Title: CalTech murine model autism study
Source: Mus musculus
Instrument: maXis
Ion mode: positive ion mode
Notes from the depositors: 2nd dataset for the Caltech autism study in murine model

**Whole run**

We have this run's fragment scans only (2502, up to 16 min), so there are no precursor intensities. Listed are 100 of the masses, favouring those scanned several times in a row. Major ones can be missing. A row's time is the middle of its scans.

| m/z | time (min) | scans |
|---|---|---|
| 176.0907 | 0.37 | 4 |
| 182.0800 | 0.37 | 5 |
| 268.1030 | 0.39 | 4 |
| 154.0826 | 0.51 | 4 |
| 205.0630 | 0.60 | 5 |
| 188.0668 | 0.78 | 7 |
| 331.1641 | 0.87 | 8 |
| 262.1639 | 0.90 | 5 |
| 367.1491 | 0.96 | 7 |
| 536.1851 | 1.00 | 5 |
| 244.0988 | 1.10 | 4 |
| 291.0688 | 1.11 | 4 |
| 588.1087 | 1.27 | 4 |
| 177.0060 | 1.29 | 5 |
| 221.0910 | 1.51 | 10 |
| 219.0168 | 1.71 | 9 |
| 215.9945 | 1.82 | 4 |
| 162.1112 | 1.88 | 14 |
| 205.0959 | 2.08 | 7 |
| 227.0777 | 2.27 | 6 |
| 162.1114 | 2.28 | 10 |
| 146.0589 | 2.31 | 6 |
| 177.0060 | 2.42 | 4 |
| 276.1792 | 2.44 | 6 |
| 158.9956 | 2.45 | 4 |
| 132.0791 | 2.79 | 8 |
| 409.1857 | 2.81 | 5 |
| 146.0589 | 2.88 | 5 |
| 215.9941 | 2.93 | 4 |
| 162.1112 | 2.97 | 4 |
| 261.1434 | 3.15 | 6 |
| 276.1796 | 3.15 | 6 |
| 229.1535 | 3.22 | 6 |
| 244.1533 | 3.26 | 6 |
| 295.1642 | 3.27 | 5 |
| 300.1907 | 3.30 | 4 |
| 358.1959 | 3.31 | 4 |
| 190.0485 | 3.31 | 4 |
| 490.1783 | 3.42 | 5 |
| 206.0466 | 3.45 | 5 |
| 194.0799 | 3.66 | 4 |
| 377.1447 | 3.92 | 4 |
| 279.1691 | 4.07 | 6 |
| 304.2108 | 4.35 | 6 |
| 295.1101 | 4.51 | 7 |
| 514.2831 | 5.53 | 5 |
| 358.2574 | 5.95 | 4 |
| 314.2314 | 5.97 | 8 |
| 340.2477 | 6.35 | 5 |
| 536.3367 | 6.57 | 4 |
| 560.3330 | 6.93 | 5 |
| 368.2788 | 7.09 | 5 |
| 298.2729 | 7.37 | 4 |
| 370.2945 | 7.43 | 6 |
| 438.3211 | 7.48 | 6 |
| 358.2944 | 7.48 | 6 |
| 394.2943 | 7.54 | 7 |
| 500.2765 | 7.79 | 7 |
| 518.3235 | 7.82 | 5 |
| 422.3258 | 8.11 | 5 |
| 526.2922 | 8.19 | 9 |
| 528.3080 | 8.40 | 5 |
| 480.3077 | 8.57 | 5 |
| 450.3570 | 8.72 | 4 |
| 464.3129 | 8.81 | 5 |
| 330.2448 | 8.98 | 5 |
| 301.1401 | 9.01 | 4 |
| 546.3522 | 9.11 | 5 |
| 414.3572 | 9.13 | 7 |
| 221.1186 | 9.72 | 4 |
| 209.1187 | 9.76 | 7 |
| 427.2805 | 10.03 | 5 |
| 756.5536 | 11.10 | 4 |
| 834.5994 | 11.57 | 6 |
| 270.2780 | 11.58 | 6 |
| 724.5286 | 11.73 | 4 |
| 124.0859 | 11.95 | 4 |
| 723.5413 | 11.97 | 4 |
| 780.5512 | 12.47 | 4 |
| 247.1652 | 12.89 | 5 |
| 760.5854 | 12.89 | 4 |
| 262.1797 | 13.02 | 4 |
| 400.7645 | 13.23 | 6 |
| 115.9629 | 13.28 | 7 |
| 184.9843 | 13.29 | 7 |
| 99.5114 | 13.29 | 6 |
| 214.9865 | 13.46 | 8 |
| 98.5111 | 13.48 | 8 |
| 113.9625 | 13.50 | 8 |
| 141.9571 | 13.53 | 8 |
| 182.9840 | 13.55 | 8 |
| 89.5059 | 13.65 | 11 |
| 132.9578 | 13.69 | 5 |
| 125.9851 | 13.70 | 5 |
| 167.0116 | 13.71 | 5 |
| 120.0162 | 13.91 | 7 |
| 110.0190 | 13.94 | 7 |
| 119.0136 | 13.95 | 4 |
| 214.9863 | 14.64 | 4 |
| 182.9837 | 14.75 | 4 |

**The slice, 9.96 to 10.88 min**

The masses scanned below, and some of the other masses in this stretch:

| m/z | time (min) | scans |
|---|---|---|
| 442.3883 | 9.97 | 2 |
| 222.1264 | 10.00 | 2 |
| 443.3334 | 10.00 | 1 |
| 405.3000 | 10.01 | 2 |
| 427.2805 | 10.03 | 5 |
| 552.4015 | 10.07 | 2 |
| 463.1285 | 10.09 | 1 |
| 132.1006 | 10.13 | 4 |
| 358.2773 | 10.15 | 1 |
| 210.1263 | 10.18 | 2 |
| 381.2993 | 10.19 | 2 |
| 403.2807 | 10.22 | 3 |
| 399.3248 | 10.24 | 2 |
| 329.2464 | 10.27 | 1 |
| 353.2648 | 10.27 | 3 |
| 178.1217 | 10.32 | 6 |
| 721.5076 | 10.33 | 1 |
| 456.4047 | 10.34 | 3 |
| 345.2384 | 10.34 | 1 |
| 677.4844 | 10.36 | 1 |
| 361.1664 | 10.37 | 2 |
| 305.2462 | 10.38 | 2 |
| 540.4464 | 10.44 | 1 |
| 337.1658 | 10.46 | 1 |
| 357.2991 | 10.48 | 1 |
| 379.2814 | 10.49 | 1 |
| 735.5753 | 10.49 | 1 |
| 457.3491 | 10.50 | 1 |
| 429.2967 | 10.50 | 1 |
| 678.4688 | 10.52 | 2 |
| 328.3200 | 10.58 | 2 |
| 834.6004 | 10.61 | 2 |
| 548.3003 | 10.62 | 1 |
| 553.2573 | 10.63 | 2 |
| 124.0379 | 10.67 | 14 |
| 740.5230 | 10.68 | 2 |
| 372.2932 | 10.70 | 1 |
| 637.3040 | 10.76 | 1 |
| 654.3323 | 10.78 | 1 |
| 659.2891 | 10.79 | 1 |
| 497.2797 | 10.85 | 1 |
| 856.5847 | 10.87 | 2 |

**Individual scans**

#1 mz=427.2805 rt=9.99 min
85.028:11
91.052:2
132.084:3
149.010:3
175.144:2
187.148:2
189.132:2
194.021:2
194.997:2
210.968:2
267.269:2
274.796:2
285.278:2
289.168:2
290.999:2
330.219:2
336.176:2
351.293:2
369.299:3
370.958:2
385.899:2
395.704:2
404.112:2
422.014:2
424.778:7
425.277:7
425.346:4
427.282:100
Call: Tentative composition C25H40NaO4+. This ion alone may not settle the call.

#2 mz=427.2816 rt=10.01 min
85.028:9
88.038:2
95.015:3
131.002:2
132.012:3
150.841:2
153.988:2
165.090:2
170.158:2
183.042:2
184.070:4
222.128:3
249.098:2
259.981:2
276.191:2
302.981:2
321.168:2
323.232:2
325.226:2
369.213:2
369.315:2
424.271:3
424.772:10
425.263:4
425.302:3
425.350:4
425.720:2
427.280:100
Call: By mass alone: 88.038 C3H6NO2+, 85.028 C4H5O2+.

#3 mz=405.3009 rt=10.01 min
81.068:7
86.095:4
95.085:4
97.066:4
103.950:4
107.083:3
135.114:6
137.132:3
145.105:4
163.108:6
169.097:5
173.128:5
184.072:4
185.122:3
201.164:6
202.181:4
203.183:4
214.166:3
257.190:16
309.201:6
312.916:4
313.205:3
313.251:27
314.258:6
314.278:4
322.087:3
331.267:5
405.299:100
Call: By mass alone: 137.132 C10H17+, 86.095 C5H12N+.

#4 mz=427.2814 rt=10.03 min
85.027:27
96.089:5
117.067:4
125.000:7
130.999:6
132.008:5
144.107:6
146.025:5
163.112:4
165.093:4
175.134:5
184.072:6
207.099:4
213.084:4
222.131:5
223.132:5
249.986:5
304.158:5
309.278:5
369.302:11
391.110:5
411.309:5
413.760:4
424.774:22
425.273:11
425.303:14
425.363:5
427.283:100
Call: Tentative composition C25H40NaO4+. This ion alone may not settle the call.

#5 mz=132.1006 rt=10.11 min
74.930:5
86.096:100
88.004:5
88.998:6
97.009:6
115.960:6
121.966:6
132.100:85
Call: Tentatively Leucine, CC(C)CC(N)C(=O)O or a related isomer (C6H13NO2, [M+H]+). Class: Carboxylic acids and derivatives.
Peak formulas, by exact mass:
- 86.096 = C5H12N+ (CH2O2 lost)
- 132.100 = C6H14NO2+ (precursor)

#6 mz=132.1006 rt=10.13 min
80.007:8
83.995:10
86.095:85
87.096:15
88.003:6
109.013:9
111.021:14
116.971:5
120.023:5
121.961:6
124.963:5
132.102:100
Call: Tentatively Leucine, CC(C)CC(N)C(=O)O or a related isomer (C6H13NO2, [M+H]+). Class: Carboxylic acids and derivatives. This scan alone may not settle the call.
Peak formulas, by exact mass:
- 86.095 = C5H12N+ (CH2O2 lost)
- 132.102 = C6H14NO2+ (precursor)

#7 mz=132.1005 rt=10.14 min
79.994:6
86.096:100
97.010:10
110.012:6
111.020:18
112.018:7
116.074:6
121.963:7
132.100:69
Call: Tentatively Leucine, CC(C)CC(N)C(=O)O or a related isomer (C6H13NO2, [M+H]+). This scan alone may not settle the call.
Peak formulas, by exact mass:
- 86.096 = C5H12N+ (CH2O2 lost)
- 132.100 = C6H14NO2+ (precursor)

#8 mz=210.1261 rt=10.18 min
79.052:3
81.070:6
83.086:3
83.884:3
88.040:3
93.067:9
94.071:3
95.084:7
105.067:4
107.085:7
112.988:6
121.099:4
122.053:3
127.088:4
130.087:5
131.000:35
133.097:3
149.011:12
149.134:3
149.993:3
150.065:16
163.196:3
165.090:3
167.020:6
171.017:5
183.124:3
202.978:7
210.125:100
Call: By mass alone: 130.087 C6H12NO2+, 107.085 C8H11+, 88.040 C3H6NO2+, 83.086 C6H11+, 81.070 C6H9+.

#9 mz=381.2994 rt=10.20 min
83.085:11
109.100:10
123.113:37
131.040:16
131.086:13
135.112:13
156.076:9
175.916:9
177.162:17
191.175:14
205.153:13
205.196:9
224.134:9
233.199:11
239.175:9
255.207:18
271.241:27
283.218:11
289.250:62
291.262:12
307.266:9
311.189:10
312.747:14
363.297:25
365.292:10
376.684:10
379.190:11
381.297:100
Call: Tentative composition C23H41O4+.

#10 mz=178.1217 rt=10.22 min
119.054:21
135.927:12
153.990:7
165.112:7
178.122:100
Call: Tentative composition C11H16NO+.

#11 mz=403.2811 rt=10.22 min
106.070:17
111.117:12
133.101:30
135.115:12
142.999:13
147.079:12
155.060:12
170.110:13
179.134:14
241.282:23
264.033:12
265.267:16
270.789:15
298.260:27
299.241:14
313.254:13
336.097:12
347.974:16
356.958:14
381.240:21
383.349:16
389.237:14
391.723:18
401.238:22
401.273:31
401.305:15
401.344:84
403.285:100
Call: By mass alone: 133.101 C10H13+, 111.117 C8H15+.

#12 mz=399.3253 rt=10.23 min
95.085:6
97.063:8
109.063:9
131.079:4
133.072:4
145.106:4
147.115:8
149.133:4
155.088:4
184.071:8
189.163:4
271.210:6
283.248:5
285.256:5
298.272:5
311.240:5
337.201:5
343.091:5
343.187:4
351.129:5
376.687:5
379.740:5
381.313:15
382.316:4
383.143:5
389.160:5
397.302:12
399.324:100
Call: Mass differences fit H2O to 381.313. By mass alone: 149.133 C11H17+, 145.106 C5H13N4O+, 95.085 C7H11+.

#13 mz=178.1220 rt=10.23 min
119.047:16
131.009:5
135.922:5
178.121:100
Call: Tentative composition C11H16NO+.
Peak formulas, by exact mass:
- 119.047 = C8H7O+ (C3H9N lost)
- 178.121 = C11H16NO+ (precursor)

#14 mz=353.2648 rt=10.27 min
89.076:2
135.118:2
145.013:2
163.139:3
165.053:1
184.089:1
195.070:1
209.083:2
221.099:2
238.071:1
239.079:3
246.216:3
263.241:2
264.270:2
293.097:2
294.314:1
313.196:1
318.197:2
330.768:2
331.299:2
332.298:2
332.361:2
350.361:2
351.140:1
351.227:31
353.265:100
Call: The ion is C19H38NaO4+. This ion alone may not settle the call.

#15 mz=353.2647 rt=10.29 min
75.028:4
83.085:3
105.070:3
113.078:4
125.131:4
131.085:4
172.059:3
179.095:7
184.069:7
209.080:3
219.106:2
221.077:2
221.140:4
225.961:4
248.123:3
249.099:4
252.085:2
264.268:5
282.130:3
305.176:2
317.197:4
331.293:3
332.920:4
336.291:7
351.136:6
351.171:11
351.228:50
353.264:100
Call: The ion is C19H38NaO4+. This ion alone may not settle the call.

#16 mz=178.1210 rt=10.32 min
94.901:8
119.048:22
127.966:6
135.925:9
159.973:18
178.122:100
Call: The ion is C11H16NO+. This scan alone may not settle the call.

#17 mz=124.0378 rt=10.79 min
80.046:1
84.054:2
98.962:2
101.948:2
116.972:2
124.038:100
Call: Tentative composition C6H6NO2+. This scan alone may not settle the call.

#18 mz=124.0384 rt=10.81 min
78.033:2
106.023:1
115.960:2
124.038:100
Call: Tentative composition C6H6NO2+.

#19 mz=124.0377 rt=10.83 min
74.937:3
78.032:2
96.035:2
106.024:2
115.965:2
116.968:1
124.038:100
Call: The ion is C6H6NO2+. This scan alone may not settle the call.

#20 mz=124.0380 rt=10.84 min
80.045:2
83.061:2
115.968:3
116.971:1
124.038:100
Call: Tentative composition C6H6NO2+. This scan alone may not settle the call.

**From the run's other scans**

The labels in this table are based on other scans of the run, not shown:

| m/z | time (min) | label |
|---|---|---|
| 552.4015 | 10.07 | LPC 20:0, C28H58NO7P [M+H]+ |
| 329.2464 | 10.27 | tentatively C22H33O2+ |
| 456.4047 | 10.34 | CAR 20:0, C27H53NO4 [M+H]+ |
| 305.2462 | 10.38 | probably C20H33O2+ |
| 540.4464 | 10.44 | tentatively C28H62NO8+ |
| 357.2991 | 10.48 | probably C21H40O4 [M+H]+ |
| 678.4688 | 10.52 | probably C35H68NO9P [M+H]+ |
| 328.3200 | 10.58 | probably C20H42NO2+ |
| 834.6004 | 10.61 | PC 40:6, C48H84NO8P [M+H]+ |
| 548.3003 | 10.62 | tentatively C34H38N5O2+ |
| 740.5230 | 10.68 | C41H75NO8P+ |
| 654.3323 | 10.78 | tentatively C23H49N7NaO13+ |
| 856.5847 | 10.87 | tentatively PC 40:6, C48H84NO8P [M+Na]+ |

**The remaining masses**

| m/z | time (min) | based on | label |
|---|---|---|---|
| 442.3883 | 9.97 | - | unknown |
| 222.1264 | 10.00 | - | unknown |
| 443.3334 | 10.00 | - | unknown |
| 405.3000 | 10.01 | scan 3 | unknown |
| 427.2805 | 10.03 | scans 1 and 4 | tentatively C25H40NaO4+ |
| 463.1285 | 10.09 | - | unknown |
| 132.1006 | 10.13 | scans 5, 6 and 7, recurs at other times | tentatively Leucine or an isomer, C6H13NO2 [M+H]+ (perhaps background, or a peak's tail) |
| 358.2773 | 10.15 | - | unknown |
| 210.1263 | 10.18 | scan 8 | unknown |
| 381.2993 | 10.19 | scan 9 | tentatively C23H41O4+ |
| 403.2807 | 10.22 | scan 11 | unknown |
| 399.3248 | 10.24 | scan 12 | unknown |
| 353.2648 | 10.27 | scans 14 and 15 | probably C19H38NaO4+ |
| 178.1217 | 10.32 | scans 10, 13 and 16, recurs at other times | tentatively C11H16NO+ (perhaps background, or a peak's tail) |
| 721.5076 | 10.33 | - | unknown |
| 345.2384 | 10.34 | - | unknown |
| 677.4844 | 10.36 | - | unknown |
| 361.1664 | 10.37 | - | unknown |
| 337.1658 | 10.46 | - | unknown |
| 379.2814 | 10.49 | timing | probably [M+Na]+ of the molecule that gives 357.2991 (C21H40O4) |
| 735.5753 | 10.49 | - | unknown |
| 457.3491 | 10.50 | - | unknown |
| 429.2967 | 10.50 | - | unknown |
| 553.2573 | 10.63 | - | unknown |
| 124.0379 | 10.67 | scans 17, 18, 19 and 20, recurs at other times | tentatively C6H6NO2+ (perhaps background, or a peak's tail) |
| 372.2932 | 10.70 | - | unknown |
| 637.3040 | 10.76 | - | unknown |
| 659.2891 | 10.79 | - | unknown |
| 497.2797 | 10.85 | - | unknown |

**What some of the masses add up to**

- At 10.48 min, 2 masses probably come from one molecule, C21H40O4: 357.2991 [M+H]+ and 379.2814 [M+Na]+.